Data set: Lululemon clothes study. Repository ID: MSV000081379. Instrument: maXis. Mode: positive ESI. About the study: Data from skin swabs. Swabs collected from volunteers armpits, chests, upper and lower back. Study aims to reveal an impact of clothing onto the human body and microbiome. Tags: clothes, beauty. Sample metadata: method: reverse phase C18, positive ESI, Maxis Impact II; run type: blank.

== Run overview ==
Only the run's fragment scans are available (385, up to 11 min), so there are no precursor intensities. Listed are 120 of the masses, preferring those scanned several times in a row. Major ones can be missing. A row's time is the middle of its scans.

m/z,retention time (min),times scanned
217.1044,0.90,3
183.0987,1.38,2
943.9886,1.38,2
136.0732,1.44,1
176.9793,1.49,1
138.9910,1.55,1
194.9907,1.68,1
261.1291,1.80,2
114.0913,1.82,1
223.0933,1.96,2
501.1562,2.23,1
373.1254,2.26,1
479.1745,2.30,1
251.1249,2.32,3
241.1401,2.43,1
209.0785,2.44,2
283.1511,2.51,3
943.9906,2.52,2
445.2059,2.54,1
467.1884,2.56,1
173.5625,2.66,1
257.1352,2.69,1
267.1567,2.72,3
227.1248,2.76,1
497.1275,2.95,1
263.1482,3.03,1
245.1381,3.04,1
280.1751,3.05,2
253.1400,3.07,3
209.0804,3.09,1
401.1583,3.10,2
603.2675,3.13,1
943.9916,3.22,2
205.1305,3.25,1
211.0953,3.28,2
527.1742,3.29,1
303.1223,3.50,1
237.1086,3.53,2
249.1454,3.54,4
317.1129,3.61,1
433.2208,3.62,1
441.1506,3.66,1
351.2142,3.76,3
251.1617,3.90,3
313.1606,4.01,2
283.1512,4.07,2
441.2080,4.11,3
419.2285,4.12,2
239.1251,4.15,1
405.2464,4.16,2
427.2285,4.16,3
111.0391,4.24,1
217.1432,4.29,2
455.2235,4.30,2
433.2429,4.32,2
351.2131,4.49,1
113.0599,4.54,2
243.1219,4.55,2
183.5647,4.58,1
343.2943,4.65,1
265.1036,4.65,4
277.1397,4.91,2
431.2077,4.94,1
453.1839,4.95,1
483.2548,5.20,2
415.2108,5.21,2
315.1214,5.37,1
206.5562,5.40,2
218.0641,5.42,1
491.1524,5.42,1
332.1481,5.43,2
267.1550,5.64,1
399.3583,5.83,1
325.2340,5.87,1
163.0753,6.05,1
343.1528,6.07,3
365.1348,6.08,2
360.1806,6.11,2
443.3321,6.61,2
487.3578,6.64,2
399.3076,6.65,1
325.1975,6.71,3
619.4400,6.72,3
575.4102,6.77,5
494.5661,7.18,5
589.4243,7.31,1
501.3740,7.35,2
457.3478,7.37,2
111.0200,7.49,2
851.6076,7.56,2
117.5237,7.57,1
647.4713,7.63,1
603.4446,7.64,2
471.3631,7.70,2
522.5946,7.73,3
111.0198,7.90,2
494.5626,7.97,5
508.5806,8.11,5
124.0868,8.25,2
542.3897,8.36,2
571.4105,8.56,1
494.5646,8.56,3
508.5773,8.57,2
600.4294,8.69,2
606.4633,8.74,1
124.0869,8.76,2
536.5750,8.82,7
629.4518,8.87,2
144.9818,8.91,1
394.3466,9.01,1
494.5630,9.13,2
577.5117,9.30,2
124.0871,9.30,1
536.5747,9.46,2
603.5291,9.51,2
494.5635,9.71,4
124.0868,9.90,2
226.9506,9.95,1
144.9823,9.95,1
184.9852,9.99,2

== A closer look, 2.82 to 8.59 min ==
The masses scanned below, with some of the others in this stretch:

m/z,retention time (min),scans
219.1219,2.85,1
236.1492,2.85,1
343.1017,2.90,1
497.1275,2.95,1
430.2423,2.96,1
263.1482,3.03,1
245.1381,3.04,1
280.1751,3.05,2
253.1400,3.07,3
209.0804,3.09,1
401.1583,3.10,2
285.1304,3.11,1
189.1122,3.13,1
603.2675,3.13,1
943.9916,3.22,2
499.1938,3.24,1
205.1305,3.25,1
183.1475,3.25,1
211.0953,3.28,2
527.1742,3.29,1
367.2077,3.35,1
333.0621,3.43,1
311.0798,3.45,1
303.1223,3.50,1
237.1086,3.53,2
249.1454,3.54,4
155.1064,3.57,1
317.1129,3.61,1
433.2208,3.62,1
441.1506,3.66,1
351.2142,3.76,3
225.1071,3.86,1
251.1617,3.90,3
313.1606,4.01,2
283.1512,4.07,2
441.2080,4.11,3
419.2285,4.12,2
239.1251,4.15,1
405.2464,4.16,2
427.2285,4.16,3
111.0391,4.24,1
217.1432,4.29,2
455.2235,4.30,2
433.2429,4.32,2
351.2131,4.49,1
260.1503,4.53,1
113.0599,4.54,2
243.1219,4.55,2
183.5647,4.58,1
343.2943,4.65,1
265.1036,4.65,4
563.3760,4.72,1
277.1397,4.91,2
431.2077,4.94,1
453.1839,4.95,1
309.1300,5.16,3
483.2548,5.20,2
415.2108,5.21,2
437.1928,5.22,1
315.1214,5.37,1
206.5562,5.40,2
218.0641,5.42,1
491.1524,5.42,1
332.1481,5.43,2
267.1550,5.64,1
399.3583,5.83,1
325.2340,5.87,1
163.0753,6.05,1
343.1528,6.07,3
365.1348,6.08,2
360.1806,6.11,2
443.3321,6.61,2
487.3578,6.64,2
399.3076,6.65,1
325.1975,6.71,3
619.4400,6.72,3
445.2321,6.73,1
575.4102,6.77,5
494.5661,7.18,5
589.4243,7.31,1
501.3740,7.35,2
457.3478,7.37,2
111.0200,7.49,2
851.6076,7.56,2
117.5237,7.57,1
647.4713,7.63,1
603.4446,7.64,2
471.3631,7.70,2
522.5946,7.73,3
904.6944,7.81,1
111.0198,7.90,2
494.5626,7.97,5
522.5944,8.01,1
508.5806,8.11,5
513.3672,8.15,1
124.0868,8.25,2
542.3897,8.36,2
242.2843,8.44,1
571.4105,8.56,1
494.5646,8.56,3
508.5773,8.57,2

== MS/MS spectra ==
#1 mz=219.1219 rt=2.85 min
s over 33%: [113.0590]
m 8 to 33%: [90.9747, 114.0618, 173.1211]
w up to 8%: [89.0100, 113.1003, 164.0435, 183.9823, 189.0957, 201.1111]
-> Ion C10H19O5+, likely [M+H]+ of C10H18O5; structure open. This scan alone may not settle the call.
Peak formulas, by exact mass: 113.0590: C6H9O2+; 201.1111: C10H17O4+ (loss of H2O)

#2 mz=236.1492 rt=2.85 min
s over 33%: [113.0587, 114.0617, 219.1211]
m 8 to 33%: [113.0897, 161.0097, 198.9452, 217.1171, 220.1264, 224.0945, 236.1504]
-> Elutes with scan 1, and the two masses fit one molecule, C10H18O5, as [M+H]+ there and [M+NH4]+ here. So this ion is probably C10H22NO5+.

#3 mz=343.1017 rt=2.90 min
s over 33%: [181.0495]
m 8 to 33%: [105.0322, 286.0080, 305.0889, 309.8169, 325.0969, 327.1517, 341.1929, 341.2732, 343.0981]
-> Best ion formula, uncertain: C15H19O9+. This scan alone may not settle the call.

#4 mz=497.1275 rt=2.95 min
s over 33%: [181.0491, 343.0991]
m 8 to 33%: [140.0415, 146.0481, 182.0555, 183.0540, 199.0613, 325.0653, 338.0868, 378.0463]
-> Best ion formula, uncertain: C22H25O13+. Some main peaks are unassigned, so the spectrum may be mixed.

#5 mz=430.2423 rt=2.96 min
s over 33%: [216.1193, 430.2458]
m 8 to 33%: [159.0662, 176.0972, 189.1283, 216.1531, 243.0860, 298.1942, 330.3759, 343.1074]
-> Composition C21H36NO8+; not identified further. This scan alone may not settle the call.

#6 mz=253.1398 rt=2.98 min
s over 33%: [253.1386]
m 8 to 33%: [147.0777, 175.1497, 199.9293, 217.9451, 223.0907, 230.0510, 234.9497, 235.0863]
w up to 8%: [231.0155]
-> Best ion formula, uncertain: C12H22NaO4+. This scan alone may not settle the call.

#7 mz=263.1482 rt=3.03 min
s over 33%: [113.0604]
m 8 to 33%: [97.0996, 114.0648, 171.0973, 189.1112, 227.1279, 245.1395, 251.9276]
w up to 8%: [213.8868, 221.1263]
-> Ion C12H23O6+, likely [M+H]+ of C12H22O6; structure open.
Peak formulas, by exact mass: 97.0996: C7H13+; 113.0604: C6H9O2+; 189.1112: C9H17O4+ (loss of C3H6O2); 227.1279: C12H19O4+ (loss of 2 H2O); 245.1395: C12H21O5+ (loss of H2O)
Chance of each structure for C12H22O6 [M+H]+: C=C(C)C(=O)OCCOCCOCCOCCO (0.15); CC(=O)CCCC(=O)OCCOCCOCCO (in silico) (0.04); CC=CC(=O)OCCOCCOCCOCCO (0.04); O=C(OCCOCCOCCOCCO)C1CC1 (in silico) (0.03); none of these (0.74)

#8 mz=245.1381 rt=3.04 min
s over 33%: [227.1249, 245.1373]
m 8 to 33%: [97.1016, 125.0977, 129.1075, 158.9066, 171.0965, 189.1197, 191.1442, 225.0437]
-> Best ion formula, uncertain: C12H21O5+. This scan alone may not settle the call.

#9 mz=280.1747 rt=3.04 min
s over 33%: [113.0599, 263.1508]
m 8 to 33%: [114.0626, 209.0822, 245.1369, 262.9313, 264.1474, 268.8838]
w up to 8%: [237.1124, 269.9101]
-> Elutes with scan 7, and the two masses fit one molecule, C12H22O6, as [M+H]+ there and [M+NH4]+ here. So this ion is probably C12H26NO6+.
Peak formulas, by exact mass: 113.0599: C6H9O2+; 245.1369: C12H21O5+ (loss of H2O + NH3); 263.1508: C12H23O6+ (loss of NH3); 264.1474: C11H22NO6+ (loss of CH4)

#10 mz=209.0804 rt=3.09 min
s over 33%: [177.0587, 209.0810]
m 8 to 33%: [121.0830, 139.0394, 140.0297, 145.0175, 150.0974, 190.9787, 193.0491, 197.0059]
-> Composition C11H13O4+; not identified further. This scan alone may not settle the call. Some main peaks are unassigned, so the spectrum may be mixed.

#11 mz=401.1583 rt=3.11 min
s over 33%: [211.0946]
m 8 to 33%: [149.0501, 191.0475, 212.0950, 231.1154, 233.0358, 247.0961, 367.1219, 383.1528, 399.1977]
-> Best ion formula, uncertain: C22H25O7+.
Peak formulas, by exact mass: 211.0946: C11H15O4+; 231.1154: C18H15+; 247.0961: C14H15O4+; 367.1219: C21H19O6+; 383.1528: C22H23O6+ (loss of H2O)

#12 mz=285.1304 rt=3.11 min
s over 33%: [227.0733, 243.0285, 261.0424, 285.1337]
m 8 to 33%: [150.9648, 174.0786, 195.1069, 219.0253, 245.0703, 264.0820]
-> Appears at about the same time as scan 7, and together they fit one molecule, C12H22O6, as [M+H]+ there and [M+Na]+ here. The ion is then C12H22NaO6+.

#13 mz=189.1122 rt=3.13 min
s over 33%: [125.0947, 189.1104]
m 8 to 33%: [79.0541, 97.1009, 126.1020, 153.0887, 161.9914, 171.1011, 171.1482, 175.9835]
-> Composition C9H17O4+; not identified further. This scan alone may not settle the call.

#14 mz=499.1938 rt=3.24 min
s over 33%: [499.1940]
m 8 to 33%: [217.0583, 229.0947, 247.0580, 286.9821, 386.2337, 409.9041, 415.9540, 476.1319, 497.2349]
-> Best ion formula, uncertain: C25H32NaO9+. Another ion of the same compound would help confirm this.

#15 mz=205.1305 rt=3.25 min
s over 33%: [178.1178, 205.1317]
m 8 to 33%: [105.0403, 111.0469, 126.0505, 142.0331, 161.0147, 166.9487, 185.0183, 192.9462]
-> Best ion formula, uncertain: C10H18N2NaO+. This scan alone may not settle the call. Some main peaks are unassigned, so the spectrum may be mixed.

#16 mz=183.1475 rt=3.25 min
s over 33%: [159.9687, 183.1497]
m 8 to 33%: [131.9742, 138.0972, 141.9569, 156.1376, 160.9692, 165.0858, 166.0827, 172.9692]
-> Composition C10H19N2O+; not identified further. This scan alone may not settle the call. Some main peaks are unassigned, so the spectrum may be mixed.

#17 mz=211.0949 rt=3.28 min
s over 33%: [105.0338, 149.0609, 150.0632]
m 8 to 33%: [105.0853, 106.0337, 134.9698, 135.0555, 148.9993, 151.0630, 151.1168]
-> Likely 2-(2-Hydroxyethoxy)ethyl benzoate, O=C(OCCOCCO)c1ccccc1 (C11H14O4, [M+H]+). This scan alone may not settle the call.
Peak formulas, by exact mass: 105.0338: C7H5O+ benzoyl; 149.0609: C9H9O2+ (piece *CCOC(=O)c1ccccc1)
Chance of each structure for C11H14O4 [M+H]+: 2-(2-Hydroxyethoxy)ethyl benzoate, O=C(OCCOCCO)c1ccccc1 (0.76); none of these (0.24)

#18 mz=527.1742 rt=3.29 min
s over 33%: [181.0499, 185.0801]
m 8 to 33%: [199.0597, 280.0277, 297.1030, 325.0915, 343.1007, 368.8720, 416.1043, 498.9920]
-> Best ion formula, uncertain: C24H31O13+.
Peak formulas, by exact mass: 181.0499: C9H9O4+; 185.0801: C9H13O4+; 199.0597: C9H11O5+; 325.0915: C15H17O8+; 343.1007: C15H19O9+
Chance of each structure for C24H30O13 [M+H]+: COc1cc(C(=O)OCC2OC(Oc3cc(OC)c(OC)c(OC)c3)C(O)C(O)C2O)cc(OC)c1O (0.19); none of these (0.81)

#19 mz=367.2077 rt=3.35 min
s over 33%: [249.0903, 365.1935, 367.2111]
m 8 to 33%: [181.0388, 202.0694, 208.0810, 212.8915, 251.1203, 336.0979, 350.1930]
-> Best ion formula, uncertain: C18H32NaO6+. Another ion of the same compound would help confirm this. Some main peaks are unassigned, so the spectrum may be mixed.

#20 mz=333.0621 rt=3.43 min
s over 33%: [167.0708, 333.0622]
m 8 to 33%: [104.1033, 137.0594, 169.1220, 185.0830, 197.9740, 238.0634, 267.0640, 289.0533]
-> Composition C12H14N4NaO4S+; not identified further. Another ion of the same compound would help confirm this.

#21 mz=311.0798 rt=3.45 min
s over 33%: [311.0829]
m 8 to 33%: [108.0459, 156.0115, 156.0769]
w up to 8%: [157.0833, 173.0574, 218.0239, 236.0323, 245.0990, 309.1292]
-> [M+H]+ of C12H14N4O4S; best candidate, uncertain: Sulfadimethoxine, COc1cc(NS(=O)(=O)c2ccc(N)cc2)nc(OC)n1. Class: Benzene and substituted derivatives.
Peak formulas, by exact mass: 156.0115: C6H6NO2S+; 156.0769: C6H10N3O2+; 173.0574: C6H9N2O4+; 218.0239: C6H8N3O4S+ (loss of C6H7N); 311.0829: C12H15N4O4S+ (precursor)
Chance of each structure for C12H14N4O4S [M+H]+: Sulfadimethoxine, COc1cc(NS(=O)(=O)c2ccc(N)cc2)nc(OC)n1 (0.57); sulphamoprine, COc1cc(OC)nc(NS(=O)(=O)c2ccc(N)cc2)n1 (0.10); Sulfadoxine, COc1ncnc(NS(=O)(=O)c2ccc(N)cc2)c1OC (0.09); COc1cc(NS(=O)(=O)c2ccc(N)cc2)nc(CO)n1 (in silico) (0.03); none of these (0.21)

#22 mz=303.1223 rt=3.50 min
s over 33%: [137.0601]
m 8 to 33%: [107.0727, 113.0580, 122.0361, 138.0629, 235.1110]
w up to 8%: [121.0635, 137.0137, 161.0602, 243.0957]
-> Ion C17H19O5+, likely [M+H]+ of C17H18O5; structure open. This scan alone may not settle the call.
Peak formulas, by exact mass: 113.0580: C6H9O2+; 121.0635: C8H9O+; 137.0601: C8H9O2+; 161.0602: C10H9O2+

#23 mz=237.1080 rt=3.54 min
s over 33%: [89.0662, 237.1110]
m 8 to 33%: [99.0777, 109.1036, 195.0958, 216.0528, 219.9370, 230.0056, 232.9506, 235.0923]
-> Best ion formula, uncertain: C11H18NaO4+. Another ion of the same compound would help confirm this.

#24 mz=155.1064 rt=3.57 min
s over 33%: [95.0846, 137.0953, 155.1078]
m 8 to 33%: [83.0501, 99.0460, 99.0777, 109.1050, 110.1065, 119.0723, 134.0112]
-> Ion C9H15O2+, likely [M+H]+ of C9H14O2; structure open.

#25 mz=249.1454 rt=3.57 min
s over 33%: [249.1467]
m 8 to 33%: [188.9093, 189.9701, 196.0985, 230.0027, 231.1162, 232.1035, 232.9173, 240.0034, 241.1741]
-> Best ion formula, uncertain: C13H22NaO3+. Another ion of the same compound would help confirm this. Some main peaks are unassigned, so the spectrum may be mixed.

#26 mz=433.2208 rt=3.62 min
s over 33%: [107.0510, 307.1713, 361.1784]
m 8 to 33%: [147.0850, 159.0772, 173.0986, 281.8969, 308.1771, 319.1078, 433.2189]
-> Best ion formula, uncertain: C24H33O7+. This scan alone may not settle the call. Some main peaks are unassigned, so the spectrum may be mixed.

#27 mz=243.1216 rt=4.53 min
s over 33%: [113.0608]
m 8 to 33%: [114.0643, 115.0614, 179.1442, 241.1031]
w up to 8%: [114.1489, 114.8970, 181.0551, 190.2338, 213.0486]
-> Best ion formula, uncertain: C12H19O5+. Another ion of the same compound would help confirm this.
Peak formulas, by exact mass: 113.0608: C6H9O2+

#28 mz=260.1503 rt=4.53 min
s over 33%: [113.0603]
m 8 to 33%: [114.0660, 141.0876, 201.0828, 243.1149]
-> Ion C12H22NO5+, likely [M+NH4]+ of C12H18O5; structure open.
Peak formulas, by exact mass: 113.0603: C6H9O2+
Chance of each structure for C12H18O5 [M+NH4]+: C=C(C)C(=O)OCCOCCOC(=O)C(=C)C (0.13); none of these (0.87)

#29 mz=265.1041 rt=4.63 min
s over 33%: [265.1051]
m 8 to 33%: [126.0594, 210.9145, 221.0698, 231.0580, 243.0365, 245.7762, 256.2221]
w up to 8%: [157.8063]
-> Best ion formula, uncertain: C12H18NaO5+. Another ion of the same compound would help confirm this.

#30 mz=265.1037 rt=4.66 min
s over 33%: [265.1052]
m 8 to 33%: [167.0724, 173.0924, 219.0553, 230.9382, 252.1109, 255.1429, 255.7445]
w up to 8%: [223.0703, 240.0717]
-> Best ion formula, uncertain: C12H18NaO5+. Another ion of the same compound would help confirm this.

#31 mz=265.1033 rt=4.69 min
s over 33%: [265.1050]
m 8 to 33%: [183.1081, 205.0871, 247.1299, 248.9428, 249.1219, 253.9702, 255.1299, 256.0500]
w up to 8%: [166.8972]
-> Best ion formula, uncertain: C12H18NaO5+. Another ion of the same compound would help confirm this.

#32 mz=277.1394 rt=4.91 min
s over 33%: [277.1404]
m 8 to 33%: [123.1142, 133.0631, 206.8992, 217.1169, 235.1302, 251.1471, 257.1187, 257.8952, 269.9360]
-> Composition C14H22NaO4+; not identified further. Another ion of the same compound would help confirm this.

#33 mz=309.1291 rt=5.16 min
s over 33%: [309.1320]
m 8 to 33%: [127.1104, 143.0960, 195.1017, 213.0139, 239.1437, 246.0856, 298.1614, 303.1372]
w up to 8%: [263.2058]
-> Best ion formula, uncertain: C14H22NaO6+. Another ion of the same compound would help confirm this.

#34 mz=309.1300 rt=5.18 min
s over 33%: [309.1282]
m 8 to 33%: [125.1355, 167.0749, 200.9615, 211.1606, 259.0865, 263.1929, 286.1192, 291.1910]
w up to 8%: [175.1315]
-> Best ion formula, uncertain: C14H22NaO6+. Another ion of the same compound would help confirm this.

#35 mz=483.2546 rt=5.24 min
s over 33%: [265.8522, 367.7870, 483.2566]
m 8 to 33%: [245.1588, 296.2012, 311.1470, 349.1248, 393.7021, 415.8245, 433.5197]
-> Best ion formula, uncertain: C23H40NaO9+. Another ion of the same compound would help confirm this. Some main peaks are unassigned, so the spectrum may be mixed.

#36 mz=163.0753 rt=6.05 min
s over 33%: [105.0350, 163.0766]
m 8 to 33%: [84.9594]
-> Composition C10H11O2+; not identified further.
Peak formulas, by exact mass: 105.0350: C7H5O+ (loss of C3H6O); 163.0766: C10H11O2+ (precursor)
Chance of each structure for C10H12O3 [M+H-H2O]+: 2-hydroxypropyl benzoate, CC(O)COC(=O)c1ccccc1 (0.06); 3-hydroxypropyl benzoate, O=C(OCCCO)c1ccccc1 (0.04); none of these (0.90)

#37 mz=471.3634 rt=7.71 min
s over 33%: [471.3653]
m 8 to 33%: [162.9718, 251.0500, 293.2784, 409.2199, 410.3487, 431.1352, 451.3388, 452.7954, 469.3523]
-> Best ion formula, uncertain: C25H52NaO6+. Another ion of the same compound would help confirm this.

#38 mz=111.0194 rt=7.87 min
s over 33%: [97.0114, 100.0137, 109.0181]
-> Best ion formula, uncertain: C2H8O3P+. This scan alone may not settle the call. Some main peaks are unassigned, so the spectrum may be mixed.

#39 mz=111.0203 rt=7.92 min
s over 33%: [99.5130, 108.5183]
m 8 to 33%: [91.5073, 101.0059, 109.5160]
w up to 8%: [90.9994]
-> Best ion formula, uncertain: C2H8O3P+. This scan alone may not settle the call. Some main peaks are unassigned, so the spectrum may be mixed.

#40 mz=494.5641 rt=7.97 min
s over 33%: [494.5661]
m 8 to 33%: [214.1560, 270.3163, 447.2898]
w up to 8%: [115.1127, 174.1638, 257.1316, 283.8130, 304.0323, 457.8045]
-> Best ion formula, uncertain: C34H72N+.

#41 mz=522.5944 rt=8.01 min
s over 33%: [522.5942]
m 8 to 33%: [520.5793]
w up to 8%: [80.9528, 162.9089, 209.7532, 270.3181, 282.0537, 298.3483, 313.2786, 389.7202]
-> Best ion formula, uncertain: C36H76N+. This scan alone may not settle the call.

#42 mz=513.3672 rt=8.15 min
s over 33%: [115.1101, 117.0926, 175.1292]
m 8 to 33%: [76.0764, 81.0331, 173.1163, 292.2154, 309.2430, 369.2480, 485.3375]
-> Mass differences fit C2H4 to 485.3375. Fragments with one fitting formula: 117.0926 C6H13O2+, 76.0764 C3H10NO+. No formula scored well. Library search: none.

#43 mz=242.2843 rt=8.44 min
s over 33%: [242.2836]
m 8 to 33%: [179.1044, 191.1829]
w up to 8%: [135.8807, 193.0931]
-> Best ion formula, uncertain: C16H36N+.

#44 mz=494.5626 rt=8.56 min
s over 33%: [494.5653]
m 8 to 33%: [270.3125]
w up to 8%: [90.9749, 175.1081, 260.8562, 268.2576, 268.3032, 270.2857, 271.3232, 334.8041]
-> Best ion formula, uncertain: C34H72N+. This scan alone may not settle the call.

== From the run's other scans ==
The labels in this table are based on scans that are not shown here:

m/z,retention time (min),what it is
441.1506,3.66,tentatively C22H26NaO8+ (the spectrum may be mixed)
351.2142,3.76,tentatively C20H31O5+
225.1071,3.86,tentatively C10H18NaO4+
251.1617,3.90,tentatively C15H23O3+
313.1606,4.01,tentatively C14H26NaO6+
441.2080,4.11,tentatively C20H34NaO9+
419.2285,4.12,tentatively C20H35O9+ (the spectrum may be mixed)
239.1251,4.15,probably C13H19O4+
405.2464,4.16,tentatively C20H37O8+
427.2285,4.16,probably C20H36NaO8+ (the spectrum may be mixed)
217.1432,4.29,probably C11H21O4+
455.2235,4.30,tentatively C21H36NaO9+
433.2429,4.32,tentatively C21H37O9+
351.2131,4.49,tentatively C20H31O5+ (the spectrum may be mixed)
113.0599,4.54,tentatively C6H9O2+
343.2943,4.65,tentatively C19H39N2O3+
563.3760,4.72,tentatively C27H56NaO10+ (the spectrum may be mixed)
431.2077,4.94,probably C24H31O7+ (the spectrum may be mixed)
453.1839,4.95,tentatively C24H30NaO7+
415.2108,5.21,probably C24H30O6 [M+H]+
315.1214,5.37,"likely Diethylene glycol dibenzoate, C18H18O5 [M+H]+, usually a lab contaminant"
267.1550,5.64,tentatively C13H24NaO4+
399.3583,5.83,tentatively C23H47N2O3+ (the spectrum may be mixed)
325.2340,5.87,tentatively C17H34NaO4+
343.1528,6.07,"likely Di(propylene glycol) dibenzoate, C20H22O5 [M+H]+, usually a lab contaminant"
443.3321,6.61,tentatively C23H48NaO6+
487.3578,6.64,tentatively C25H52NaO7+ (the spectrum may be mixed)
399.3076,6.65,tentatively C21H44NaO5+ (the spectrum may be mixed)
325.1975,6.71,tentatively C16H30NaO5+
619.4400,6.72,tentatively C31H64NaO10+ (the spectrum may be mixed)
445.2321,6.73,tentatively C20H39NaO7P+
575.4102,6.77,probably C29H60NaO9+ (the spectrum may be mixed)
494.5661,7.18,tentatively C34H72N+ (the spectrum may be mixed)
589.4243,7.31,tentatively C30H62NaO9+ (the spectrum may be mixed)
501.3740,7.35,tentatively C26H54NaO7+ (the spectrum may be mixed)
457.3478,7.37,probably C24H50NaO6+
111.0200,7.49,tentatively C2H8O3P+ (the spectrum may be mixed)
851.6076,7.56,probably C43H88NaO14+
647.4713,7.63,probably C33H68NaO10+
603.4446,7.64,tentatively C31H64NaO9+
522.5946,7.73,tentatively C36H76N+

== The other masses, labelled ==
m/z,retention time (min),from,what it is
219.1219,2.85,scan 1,probably C10H18O5 [M+H]+
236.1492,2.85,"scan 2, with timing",probably [M+NH4]+ of the molecule that gives 219.1219 (C10H18O5)
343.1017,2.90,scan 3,tentatively C15H19O9+
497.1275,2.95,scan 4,tentatively C22H25O13+ (the spectrum may be mixed)
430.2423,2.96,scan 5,probably C21H36NO8+
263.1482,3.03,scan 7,probably C12H22O6 [M+H]+
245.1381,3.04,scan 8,tentatively C12H21O5+
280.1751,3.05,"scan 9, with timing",probably [M+NH4]+ of the molecule that gives 263.1482 (C12H22O6)
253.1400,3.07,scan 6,tentatively C12H22NaO4+
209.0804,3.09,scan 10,probably C11H13O4+ (the spectrum may be mixed)
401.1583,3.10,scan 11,tentatively C22H25O7+
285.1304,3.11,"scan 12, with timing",probably [M+Na]+ of the molecule that gives 263.1482 (C12H22O6)
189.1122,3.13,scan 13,probably C9H17O4+
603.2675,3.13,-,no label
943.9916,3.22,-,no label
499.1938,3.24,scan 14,tentatively C25H32NaO9+
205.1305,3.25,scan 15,tentatively C10H18N2NaO+ (the spectrum may be mixed)
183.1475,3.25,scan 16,probably C10H19N2O+ (the spectrum may be mixed)
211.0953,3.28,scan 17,"likely 2-(2-Hydroxyethoxy)ethyl benzoate, C11H14O4 [M+H]+, usually a lab contaminant"
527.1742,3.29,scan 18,tentatively C24H31O13+
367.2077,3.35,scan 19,tentatively C18H32NaO6+ (the spectrum may be mixed)
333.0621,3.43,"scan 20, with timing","probably [M+Na]+ of the molecule that gives 311.0798 (tentatively Sulfadimethoxine), often an added standard"
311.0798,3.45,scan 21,"tentatively Sulfadimethoxine, C12H14N4O4S [M+H]+, often an added standard"
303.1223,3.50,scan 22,probably C17H18O5 [M+H]+
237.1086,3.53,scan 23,tentatively C11H18NaO4+
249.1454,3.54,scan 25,tentatively C13H22NaO3+ (the spectrum may be mixed)
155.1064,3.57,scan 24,probably C9H14O2 [M+H]+
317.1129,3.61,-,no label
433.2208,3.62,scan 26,tentatively C24H33O7+ (the spectrum may be mixed)
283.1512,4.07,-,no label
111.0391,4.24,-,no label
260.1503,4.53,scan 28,probably C12H18O5 [M+NH4]+
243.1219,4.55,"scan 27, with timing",probably [M+H]+ of the molecule that gives 260.1503 (C12H18O5)
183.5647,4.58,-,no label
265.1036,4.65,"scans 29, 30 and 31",tentatively C12H18NaO5+
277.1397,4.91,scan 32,probably C14H22NaO4+
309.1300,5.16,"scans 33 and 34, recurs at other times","tentatively C14H22NaO6+ (perhaps background, or a peak's tail)"
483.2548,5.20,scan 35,tentatively C23H40NaO9+ (the spectrum may be mixed)
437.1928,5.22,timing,probably [M+Na]+ of the molecule that gives 415.2108 (C24H30O6)
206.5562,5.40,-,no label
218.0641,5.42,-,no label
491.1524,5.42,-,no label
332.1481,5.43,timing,"probably [M+NH4]+ of the molecule that gives 315.1214 (likely Diethylene glycol dibenzoate), usually a lab contaminant"
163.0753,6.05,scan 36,C10H11O2+
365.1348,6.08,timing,"probably [M+Na]+ of the molecule that gives 343.1528 (likely Di(propylene glycol) dibenzoate), usually a lab contaminant"
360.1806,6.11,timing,"probably [M+NH4]+ of the molecule that gives 343.1528 (likely Di(propylene glycol) dibenzoate), usually a lab contaminant"
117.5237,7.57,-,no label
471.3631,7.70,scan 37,tentatively C25H52NaO6+
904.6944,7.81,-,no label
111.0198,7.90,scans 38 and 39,tentatively C2H8O3P+ (the spectrum may be mixed)
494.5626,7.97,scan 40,tentatively C34H72N+
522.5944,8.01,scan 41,tentatively C36H76N+
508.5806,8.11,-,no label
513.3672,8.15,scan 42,no label
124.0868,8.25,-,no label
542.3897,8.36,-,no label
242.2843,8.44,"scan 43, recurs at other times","tentatively C16H36N+ (perhaps background, or a peak's tail)"
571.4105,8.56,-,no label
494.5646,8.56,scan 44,tentatively C34H72N+
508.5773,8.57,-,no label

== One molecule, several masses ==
- At 2.85 min, 2 masses probably come from one molecule, C10H18O5: 219.1219 [M+H]+ and 236.1492 [M+NH4]+.
- At 3.03 min, 3 masses probably come from one molecule, C12H22O6: 263.1482 [M+H]+, 285.1304 [M+Na]+ and 280.1751 [M+NH4]+.
- At 3.45 min, 2 masses probably come from one molecule, tentatively Sulfadimethoxine (C12H14N4O4S), often an added standard: 311.0798 [M+H]+ and 333.0621 [M+Na]+.
- At 4.53 min, 2 masses probably come from one molecule, C12H18O5: 260.1503 [M+NH4]+ and 243.1219 [M+H]+.
- At 5.21 min, 2 masses probably come from one molecule, C24H30O6: 415.2108 [M+H]+ and 437.1928 [M+Na]+.
- At 5.37 min, 2 masses probably come from one molecule, likely Diethylene glycol dibenzoate (C18H18O5), usually a lab contaminant: 315.1214 [M+H]+ and 332.1481 [M+NH4]+.
- At 6.07 min, 3 masses probably come from one molecule, likely Di(propylene glycol) dibenzoate (C20H22O5), usually a lab contaminant: 343.1528 [M+H]+, 365.1348 [M+Na]+ and 360.1806 [M+NH4]+.